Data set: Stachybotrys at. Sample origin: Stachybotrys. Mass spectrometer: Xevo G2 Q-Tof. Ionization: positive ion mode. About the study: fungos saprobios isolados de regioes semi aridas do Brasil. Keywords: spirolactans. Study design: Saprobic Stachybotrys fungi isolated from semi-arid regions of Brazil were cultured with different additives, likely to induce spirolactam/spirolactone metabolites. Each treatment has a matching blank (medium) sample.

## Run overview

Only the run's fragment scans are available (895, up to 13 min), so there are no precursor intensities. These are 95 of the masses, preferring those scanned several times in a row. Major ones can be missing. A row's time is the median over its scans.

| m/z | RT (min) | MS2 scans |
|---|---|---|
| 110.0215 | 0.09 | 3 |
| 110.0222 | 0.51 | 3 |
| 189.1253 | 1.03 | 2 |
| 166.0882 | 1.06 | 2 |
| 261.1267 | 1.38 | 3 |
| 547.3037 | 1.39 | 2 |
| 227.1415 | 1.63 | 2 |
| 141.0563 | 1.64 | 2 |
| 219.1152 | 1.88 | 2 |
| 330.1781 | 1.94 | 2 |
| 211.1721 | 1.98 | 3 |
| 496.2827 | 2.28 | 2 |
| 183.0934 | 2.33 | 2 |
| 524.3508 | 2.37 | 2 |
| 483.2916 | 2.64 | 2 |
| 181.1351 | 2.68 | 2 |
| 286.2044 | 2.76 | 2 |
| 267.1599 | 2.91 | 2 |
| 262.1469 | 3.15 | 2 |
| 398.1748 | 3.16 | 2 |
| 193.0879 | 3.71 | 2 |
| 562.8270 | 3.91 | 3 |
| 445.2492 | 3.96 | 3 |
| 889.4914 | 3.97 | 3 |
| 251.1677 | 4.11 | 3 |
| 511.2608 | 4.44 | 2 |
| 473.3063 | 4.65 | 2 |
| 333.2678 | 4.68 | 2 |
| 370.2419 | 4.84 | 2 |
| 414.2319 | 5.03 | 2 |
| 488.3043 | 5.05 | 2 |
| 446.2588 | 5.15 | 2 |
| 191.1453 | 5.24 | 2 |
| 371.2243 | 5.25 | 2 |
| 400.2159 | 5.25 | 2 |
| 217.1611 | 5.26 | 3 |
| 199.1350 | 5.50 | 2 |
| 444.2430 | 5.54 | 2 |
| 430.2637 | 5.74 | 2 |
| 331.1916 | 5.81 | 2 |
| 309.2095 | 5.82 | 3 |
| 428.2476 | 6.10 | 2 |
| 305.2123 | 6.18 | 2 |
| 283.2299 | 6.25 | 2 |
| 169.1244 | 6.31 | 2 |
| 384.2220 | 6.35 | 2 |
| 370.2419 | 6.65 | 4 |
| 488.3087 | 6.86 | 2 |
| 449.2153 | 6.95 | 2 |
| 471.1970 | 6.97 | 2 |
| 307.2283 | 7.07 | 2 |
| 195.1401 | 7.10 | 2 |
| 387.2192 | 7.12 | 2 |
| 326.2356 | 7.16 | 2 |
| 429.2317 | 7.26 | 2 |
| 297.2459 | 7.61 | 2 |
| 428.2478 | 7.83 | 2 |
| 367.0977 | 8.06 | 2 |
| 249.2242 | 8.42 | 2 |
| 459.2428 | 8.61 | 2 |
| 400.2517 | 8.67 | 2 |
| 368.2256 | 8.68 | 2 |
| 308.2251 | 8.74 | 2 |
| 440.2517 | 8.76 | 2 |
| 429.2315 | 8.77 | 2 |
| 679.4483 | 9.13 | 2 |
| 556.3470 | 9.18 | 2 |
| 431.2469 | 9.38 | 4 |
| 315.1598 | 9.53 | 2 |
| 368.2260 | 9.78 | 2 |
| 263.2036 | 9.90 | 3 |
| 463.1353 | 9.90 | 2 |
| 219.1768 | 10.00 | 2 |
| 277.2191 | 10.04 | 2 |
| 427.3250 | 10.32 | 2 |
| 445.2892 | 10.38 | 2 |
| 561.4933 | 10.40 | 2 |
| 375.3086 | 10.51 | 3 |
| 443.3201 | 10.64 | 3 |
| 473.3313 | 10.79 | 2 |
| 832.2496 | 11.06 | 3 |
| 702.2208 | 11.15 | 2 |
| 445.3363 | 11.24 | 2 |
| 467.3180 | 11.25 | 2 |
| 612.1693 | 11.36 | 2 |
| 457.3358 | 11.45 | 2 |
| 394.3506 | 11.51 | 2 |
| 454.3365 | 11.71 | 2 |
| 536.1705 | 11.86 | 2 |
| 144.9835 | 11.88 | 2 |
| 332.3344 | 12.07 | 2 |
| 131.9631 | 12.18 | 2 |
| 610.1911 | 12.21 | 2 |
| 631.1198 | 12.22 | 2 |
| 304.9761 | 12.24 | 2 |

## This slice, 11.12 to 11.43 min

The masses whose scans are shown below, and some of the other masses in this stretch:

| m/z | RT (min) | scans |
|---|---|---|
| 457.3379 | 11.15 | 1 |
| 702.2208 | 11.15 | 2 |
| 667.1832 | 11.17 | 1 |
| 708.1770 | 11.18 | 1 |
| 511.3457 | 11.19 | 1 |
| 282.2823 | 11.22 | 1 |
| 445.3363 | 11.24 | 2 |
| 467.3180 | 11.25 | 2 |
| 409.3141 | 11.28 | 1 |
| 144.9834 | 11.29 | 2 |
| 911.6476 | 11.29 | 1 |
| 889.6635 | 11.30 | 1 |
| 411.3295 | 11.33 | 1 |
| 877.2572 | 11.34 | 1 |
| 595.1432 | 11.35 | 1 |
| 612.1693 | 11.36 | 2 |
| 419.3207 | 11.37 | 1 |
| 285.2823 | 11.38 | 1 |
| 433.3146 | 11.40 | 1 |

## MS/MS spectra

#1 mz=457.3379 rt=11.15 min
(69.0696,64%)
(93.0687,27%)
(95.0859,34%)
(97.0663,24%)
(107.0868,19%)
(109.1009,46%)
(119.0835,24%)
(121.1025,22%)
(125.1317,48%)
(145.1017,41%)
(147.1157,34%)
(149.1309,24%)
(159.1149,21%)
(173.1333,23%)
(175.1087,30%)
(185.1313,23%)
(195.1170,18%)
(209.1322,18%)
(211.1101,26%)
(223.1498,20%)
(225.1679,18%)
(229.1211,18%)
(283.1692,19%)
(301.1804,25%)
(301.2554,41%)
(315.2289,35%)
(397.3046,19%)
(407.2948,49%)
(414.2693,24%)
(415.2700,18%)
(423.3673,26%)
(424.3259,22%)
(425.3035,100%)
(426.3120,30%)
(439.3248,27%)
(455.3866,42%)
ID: Ion formula probably C29H45O4+. This scan alone may not settle the call. Estimated probability 0.86.
Structure candidates for C29H44O4 [M+H]+, most likely first: COC1C2=CC(=O)CCC2(C)C2CCC3(C)C(=C2C1O)C(O)CC3C(C)C=CC(C)C(C)C, p=0.12; other, p=0.88
Fragment ions: m/z 426.3120 C28H42O3+•; m/z 425.3035 C28H41O3+; m/z 407.2948 C28H39O2+; m/z 301.1804 C19H25O3+; m/z 283.1692 C19H23O2+; m/z 229.1211 C15H17O2+; m/z 211.1101 C15H15O+; m/z 209.1322 C16H17+; m/z 195.1170 C15H15+; m/z 185.1313 C14H17+; m/z 173.1333 C13H17+; m/z 147.1157 C11H15+; m/z 145.1017 C11H13+; m/z 125.1317 C9H17+; m/z 109.1009 C8H13+; m/z 95.0859 C7H11+; m/z 93.0687 C7H9+; m/z 69.0696 C5H9+

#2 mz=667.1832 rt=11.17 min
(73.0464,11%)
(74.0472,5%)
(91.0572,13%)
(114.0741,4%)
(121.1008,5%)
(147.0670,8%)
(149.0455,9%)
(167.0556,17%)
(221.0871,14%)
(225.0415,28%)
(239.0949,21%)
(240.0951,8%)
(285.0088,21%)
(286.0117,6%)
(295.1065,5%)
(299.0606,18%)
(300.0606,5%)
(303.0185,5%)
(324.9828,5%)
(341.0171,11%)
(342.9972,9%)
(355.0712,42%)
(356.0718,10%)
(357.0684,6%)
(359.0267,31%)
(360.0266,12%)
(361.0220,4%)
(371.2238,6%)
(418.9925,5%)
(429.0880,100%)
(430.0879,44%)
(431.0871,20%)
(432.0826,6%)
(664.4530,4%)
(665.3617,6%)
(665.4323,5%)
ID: Reads as siloxane background ion. Estimated probability 0.95.

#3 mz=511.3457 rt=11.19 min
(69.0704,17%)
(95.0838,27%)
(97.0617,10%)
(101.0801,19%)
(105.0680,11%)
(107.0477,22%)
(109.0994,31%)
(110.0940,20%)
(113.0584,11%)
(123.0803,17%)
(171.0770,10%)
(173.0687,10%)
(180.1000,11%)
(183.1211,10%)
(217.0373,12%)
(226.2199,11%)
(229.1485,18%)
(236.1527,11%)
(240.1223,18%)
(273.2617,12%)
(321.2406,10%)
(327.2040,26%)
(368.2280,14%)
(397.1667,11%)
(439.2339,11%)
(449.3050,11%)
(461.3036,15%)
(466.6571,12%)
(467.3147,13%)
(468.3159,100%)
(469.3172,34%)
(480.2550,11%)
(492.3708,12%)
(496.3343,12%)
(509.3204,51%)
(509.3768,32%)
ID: Ion formula probably C30H48NaO5+. This scan alone may not settle the call.

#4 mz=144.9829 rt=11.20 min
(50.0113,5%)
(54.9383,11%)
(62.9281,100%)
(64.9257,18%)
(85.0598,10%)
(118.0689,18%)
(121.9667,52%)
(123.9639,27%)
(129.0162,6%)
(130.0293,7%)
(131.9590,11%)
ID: Reads as inorganic or metal-containing ion. Estimated probability 0.80.

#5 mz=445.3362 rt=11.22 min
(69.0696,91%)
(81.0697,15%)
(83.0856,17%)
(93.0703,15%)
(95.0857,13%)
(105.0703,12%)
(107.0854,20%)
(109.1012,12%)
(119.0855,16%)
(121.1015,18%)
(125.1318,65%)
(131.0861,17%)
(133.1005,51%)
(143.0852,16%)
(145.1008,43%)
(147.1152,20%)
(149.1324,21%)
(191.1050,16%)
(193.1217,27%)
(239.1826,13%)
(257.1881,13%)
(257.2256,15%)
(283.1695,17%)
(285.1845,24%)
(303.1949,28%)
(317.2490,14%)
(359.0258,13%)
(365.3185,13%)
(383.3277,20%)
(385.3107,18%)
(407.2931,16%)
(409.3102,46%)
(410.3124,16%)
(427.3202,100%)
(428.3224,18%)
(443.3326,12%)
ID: Ion C28H45O4+, likely [M+H]+ of C28H44O4; structure open. Estimated probability 0.87.
Structure candidates for C28H44O4 [M+H]+, most likely first: 3beta,5alpha,9alpha-trihydroxyergosta-7,22-dien-6-one, CC(C)C(C)C=CC(C)C1CCC2C3=CC(=O)C4(O)CC(O)CCC4(C)C3(O)CCC21C, p=0.33; CC(C)C(C)C=CC(C)C1CCC2C3(CCC12C)CC(=O)C1(O)CC(O)CCC1(C)C3=O, p=0.08; CC(C)C(C)C=CC(C)C1CCC2C1(C)CCC1C23OOC2(C=C3O)CC(O)CCC12C, p=0.07; 5,9-Epidioxy-3-hydroxyergost-7-en-6-one, CC(C)C(C)CCC(C)C1CCC2C3=CC(=O)C45CC(O)CCC4(C)C3(CCC21C)OO5, p=0.03; other, p=0.49
Fragment ions: m/z 427.3202 C28H43O3+; m/z 409.3102 C28H41O2+; m/z 385.3107 C26H41O2+; m/z 383.3277 C27H43O+; m/z 365.3185 C27H41+; m/z 317.2490 C21H33O2+; m/z 303.1949 C19H27O3+; m/z 285.1845 C19H25O2+; m/z 257.2256 C19H29+; m/z 257.1881 C18H25O+; m/z 193.1217 C12H17O2+; m/z 191.1050 C12H15O2+; m/z 149.1324 C11H17+; m/z 145.1008 C11H13+; m/z 143.0852 C11H11+; m/z 133.1005 C10H13+; m/z 131.0861 C10H11+; m/z 125.1318 C9H17+; m/z 121.1015 C9H13+; m/z 119.0855 C9H11+; m/z 109.1012 C8H13+; m/z 107.0854 C8H11+; m/z 105.0703 C8H9+; m/z 95.0857 C7H11+; m/z 93.0703 C7H9+; m/z 83.0856 C6H11+; m/z 81.0697 C6H9+; m/z 69.0696 C5H9+

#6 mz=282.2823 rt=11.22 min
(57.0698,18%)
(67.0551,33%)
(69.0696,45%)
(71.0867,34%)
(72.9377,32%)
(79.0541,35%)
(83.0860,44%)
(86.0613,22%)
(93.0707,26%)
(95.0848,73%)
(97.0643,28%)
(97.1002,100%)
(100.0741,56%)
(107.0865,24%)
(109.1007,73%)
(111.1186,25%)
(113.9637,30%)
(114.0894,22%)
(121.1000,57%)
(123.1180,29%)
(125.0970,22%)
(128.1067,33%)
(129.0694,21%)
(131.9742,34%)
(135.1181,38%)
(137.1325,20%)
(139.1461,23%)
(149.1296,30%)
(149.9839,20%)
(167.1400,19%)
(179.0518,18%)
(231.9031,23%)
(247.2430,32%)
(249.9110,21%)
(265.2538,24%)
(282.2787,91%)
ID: A weak lead: FA 18:1 amide, C18H35NO, [M+H]+.

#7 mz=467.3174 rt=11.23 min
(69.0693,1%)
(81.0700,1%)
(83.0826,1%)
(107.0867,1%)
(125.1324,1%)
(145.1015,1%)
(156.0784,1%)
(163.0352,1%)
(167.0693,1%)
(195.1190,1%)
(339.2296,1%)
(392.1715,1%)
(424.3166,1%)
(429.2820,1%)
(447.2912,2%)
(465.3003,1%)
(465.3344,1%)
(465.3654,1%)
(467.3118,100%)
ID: Elutes with scan 5, and together they fit one molecule, C28H44O4, as [M+H]+ there and [M+Na]+ here. The ion is then C28H44NaO4+.

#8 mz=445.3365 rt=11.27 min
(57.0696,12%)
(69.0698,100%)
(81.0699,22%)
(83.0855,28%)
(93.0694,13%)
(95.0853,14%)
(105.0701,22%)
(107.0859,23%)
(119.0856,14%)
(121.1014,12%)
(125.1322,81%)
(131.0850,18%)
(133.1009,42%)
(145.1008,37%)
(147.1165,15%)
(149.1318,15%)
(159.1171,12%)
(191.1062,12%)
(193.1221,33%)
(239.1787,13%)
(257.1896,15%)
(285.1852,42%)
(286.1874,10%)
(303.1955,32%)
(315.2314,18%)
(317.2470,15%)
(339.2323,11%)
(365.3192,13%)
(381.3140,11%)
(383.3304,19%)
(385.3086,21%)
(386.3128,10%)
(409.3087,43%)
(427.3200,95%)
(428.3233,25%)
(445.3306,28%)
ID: Ion C28H45O4+, likely [M+H]+ of C28H44O4; structure open. Estimated probability 0.88.
Structure candidates for C28H44O4 [M+H]+, most likely first: 3beta,5alpha,9alpha-trihydroxyergosta-7,22-dien-6-one, CC(C)C(C)C=CC(C)C1CCC2C3=CC(=O)C4(O)CC(O)CCC4(C)C3(O)CCC21C, p=0.33; CC(C)C(C)C=CC(C)C1CCC2C3(CCC12C)CC(=O)C1(O)CC(O)CCC1(C)C3=O, p=0.08; CC(C)C(C)C=CC(C)C1CCC2C1(C)CCC1C23OOC2(C=C3O)CC(O)CCC12C, p=0.07; 5,9-Epidioxy-3-hydroxyergost-7-en-6-one, CC(C)C(C)CCC(C)C1CCC2C3=CC(=O)C45CC(O)CCC4(C)C3(CCC21C)OO5, p=0.03; other, p=0.49
Fragment ions: m/z 445.3306 C28H45O4+ precursor; m/z 427.3200 C28H43O3+; m/z 409.3087 C28H41O2+; m/z 385.3086 C26H41O2+; m/z 383.3304 C27H43O+; m/z 381.3140 C27H41O+; m/z 365.3192 C27H41+; m/z 317.2470 C21H33O2+; m/z 315.2314 C21H31O2+; m/z 303.1955 C19H27O3+; m/z 285.1852 C19H25O2+; m/z 257.1896 C18H25O+; m/z 239.1787 C18H23+; m/z 193.1221 C12H17O2+; m/z 191.1062 C12H15O2+; m/z 159.1171 C12H15+; m/z 149.1318 C11H17+; m/z 147.1165 C11H15+; m/z 145.1008 C11H13+; m/z 133.1009 C10H13+; m/z 131.0850 C10H11+; m/z 125.1322 C9H17+; m/z 121.1014 C9H13+; m/z 119.0856 C9H11+; m/z 107.0859 C8H11+; m/z 105.0701 C8H9+; m/z 95.0853 C7H11+; m/z 93.0694 C7H9+; m/z 83.0855 C6H11+; m/z 81.0699 C6H9+; m/z 69.0698 C5H9+; m/z 57.0696 C4H9+

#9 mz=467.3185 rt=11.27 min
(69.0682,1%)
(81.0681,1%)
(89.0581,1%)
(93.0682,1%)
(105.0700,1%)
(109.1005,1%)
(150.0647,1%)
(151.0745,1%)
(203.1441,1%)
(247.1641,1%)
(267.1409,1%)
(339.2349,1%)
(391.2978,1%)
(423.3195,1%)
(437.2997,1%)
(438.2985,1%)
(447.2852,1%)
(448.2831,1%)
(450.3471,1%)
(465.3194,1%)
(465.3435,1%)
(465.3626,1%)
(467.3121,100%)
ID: Comes out with scan 5, and together they fit one molecule, C28H44O4, as [M+H]+ there and [M+Na]+ here. That would make the ion C28H44NaO4+.

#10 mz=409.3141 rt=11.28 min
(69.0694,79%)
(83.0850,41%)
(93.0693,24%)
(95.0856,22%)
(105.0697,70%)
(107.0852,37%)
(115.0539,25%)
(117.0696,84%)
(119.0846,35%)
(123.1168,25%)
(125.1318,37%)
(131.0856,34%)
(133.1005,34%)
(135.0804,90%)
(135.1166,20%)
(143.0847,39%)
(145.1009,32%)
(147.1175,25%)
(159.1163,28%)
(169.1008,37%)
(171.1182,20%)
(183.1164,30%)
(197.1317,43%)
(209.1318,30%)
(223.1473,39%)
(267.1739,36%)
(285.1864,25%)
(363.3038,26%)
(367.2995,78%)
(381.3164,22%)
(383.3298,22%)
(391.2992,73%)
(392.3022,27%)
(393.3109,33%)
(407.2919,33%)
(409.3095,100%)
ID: Appears at about the same time as scan 5, and together they fit one molecule, C28H44O4, as [M+H]+ there and [M+H-2H2O]+ here. That would make the ion C28H41O2+.
Fragment ions: m/z 409.3095 C28H41O2+ precursor; m/z 391.2992 C28H39O+; m/z 381.3164 C27H41O+; m/z 367.2995 C26H39O+; m/z 363.3038 C27H39+; m/z 267.1739 C19H23O+; m/z 223.1473 C17H19+; m/z 209.1318 C16H17+; m/z 197.1317 C15H17+; m/z 183.1164 C14H15+; m/z 169.1008 C13H13+; m/z 159.1163 C12H15+; m/z 147.1175 C11H15+; m/z 145.1009 C11H13+; m/z 143.0847 C11H11+; m/z 135.1166 C10H15+; m/z 135.0804 C9H11O+; m/z 133.1005 C10H13+; m/z 131.0856 C10H11+; m/z 125.1318 C9H17+; m/z 123.1168 C9H15+; m/z 119.0846 C9H11+; m/z 117.0696 C9H9+; m/z 115.0539 C9H7+; m/z 107.0852 C8H11+; m/z 105.0697 C8H9+; m/z 95.0856 C7H11+; m/z 93.0693 C7H9+; m/z 83.0850 C6H11+; m/z 69.0694 C5H9+

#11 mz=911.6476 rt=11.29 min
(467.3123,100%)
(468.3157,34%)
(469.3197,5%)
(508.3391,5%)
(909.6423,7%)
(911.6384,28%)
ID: Appears at about the same time as scan 5, and together they fit one molecule, C28H44O4, as [M+H]+ there and [2M+Na]+ here. That would make the ion C56H88NaO8+.

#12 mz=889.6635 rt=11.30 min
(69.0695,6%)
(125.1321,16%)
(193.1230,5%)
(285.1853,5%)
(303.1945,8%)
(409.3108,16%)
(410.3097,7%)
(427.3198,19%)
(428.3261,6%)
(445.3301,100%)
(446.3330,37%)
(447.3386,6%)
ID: Elutes with scan 5, and together they fit one molecule, C28H44O4, as [M+H]+ there and [2M+H]+ here. That would make the ion C56H89O8+.
Fragment ions: m/z 445.3301 C28H45O4+; m/z 427.3198 C28H43O3+; m/z 409.3108 C28H41O2+; m/z 303.1945 C19H27O3+; m/z 285.1853 C19H25O2+; m/z 193.1230 C12H17O2+; m/z 125.1321 C9H17+; m/z 69.0695 C5H9+

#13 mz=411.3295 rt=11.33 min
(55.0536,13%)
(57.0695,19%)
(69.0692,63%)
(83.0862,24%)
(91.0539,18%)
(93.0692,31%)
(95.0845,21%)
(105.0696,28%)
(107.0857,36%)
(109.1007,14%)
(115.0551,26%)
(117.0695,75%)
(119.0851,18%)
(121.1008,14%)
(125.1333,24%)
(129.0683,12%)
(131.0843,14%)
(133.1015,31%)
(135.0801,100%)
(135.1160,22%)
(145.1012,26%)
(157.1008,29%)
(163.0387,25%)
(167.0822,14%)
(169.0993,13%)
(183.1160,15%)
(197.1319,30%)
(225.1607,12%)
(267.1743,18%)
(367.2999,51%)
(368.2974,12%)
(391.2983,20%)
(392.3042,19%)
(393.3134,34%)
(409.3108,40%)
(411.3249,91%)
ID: The ion is C28H43O2+. Estimated probability 1.00. Class: Steroids and steroid derivatives.
Structure candidates for C28H44O3 [M+H-H2O]+, most likely first: Ergosterol peroxide, CC(C)C(C)C=CC(C)C1CCC2C1(C)CCC1C23C=CC2(CC(O)CCC12C)OO3, p=0.08; CC(C)C(C)C=CC(C)C1CCC2C(=CC3OOCC4=C3CC(O)CC4)CCCC21C, p=0.05; other, p=0.87
Fragment ions: m/z 411.3249 C28H43O2+ precursor; m/z 393.3134 C28H41O+; m/z 392.3042 C28H40O+•; m/z 367.2999 C26H39O+; m/z 267.1743 C19H23O+; m/z 197.1319 C15H17+; m/z 183.1160 C14H15+; m/z 157.1008 C12H13+; m/z 145.1012 C11H13+; m/z 135.1160 C10H15+; m/z 135.0801 C9H11O+; m/z 133.1015 C10H13+; m/z 131.0843 C10H11+; m/z 125.1333 C9H17+; m/z 121.1008 C9H13+; m/z 119.0851 C9H11+; m/z 117.0695 C9H9+; m/z 115.0551 C9H7+; m/z 109.1007 C8H13+; m/z 107.0857 C8H11+; m/z 105.0696 C8H9+; m/z 95.0845 C7H11+; m/z 93.0692 C7H9+; m/z 91.0539 C7H7+; m/z 83.0862 C6H11+; m/z 69.0692 C5H9+; m/z 57.0695 C4H9+; m/z 55.0536 C4H7+

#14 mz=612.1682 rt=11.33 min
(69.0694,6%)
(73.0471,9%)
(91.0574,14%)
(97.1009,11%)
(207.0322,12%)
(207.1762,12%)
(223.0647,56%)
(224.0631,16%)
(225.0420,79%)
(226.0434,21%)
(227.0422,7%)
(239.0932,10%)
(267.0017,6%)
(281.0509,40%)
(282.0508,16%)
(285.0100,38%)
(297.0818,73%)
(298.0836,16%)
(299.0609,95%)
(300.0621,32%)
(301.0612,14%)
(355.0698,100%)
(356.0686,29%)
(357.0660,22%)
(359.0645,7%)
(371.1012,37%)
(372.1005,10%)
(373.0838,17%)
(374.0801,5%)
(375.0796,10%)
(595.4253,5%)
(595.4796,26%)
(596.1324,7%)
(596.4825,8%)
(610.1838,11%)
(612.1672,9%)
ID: Small ions: 97.1009 C7H13+, 69.0694 C5H9+.

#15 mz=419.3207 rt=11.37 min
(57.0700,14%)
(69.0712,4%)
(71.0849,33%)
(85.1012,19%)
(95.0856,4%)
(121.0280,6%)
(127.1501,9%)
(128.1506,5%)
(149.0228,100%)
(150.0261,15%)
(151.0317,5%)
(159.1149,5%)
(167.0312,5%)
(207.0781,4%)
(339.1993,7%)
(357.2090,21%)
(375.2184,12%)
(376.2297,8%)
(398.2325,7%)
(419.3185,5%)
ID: Ion C26H43O4+, likely [M+H]+ of C26H42O4; structure open. Estimated probability 0.90. Class: Benzene and substituted derivatives.
Structure candidates for C26H42O4 [M+H]+, most likely first: Diisononyl phthalate, CC(C)CCCCCCOC(=O)c1ccccc1C(=O)OCCCCCCC(C)C, p=0.07; Octyl decyl phthalate, CCCCCCCCCCOC(=O)c1ccccc1C(=O)OCCCCCCCC, p=0.05; 2-octadecoxycarbonylbenzoic acid, CCCCCCCCCCCCCCCCCCOC(=O)c1ccccc1C(=O)O, p=0.04; other, p=0.84
Fragment ions: m/z 419.3185 C26H43O4+ precursor; m/z 149.0228 C8H5O3+; m/z 121.0280 C7H5O2+; m/z 95.0856 C7H11+; m/z 85.1012 C6H13+; m/z 71.0849 C5H11+; m/z 57.0700 C4H9+

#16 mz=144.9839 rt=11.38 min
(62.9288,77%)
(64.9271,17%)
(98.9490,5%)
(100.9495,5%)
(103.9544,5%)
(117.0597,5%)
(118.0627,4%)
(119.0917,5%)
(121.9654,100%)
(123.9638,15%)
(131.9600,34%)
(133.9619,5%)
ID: Reads as inorganic or metal-containing ion. Estimated probability 0.80.

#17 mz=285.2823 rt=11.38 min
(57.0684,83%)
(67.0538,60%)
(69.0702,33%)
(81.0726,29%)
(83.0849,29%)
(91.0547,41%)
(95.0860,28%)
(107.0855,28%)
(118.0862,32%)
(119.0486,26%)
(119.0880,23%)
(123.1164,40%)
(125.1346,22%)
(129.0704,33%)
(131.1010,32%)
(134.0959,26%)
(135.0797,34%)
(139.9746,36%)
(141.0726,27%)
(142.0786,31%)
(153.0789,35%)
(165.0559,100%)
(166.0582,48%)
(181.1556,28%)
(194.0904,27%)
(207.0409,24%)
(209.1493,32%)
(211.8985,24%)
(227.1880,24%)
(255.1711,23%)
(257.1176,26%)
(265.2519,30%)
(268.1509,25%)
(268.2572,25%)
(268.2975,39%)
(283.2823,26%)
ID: Small ions: 83.0849 C6H11+, 69.0702 C5H9+, 67.0538 C5H7+.

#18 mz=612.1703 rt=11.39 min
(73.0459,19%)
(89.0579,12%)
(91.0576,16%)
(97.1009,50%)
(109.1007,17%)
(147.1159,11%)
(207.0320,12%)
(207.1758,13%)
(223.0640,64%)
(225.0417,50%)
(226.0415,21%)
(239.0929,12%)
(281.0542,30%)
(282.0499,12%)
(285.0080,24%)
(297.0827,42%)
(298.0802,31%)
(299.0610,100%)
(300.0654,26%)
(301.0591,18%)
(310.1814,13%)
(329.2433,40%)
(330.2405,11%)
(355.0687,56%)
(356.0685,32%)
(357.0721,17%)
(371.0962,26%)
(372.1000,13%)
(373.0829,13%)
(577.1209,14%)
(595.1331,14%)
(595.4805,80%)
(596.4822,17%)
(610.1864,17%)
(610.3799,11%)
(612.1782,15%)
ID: Small ions: 147.1159 C11H15+, 109.1007 C8H13+, 97.1009 C7H13+.

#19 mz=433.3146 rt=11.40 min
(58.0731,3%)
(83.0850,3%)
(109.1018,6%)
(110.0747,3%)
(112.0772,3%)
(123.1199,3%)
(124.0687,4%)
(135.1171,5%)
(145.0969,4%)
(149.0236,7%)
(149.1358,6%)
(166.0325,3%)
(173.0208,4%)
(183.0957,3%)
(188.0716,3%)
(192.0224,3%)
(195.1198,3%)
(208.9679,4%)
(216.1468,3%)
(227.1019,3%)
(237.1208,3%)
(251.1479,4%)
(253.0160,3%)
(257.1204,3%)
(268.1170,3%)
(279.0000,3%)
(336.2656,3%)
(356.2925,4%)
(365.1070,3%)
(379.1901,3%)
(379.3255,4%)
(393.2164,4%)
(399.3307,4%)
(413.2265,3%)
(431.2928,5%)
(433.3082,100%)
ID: Ion formula probably C28H42NaO2+. This ion alone may not settle the call.

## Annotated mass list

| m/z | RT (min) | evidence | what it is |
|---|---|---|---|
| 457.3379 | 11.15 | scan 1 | tentatively C29H45O4+ |
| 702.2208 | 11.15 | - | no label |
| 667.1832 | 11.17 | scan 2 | probably a siloxane background ion |
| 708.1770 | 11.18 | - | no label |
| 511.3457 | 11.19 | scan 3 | tentatively C30H48NaO5+ |
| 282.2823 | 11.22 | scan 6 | tentatively FA 18:1 amide, C18H35NO [M+H]+, usually a lab contaminant |
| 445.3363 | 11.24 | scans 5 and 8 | probably C28H44O4 [M+H]+ |
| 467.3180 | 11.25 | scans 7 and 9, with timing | probably [M+Na]+ of the molecule that gives 445.3363 (C28H44O4) |
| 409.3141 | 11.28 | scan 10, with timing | probably [M+H-2H2O]+ of the molecule that gives 445.3363 (C28H44O4) |
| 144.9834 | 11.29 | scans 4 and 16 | probably an inorganic or metal-containing ion |
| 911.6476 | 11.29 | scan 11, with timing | probably [2M+Na]+ of the molecule that gives 445.3363 (C28H44O4) |
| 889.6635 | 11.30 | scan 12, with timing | probably [2M+H]+ of the molecule that gives 445.3363 (C28H44O4) |
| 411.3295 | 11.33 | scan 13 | C28H43O2+ |
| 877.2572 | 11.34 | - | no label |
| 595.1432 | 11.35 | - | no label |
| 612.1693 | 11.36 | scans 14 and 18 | no label |
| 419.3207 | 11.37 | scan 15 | probably C26H42O4 [M+H]+ |
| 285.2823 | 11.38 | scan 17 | no label |
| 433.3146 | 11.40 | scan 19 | tentatively C28H42NaO2+ |

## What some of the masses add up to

- At 11.24 min, 5 masses probably come from one molecule, C28H44O4: 445.3363 [M+H]+, 467.3180 [M+Na]+, 409.3141 [M+H-2H2O]+, 889.6635 [2M+H]+ and 911.6476 [2M+Na]+.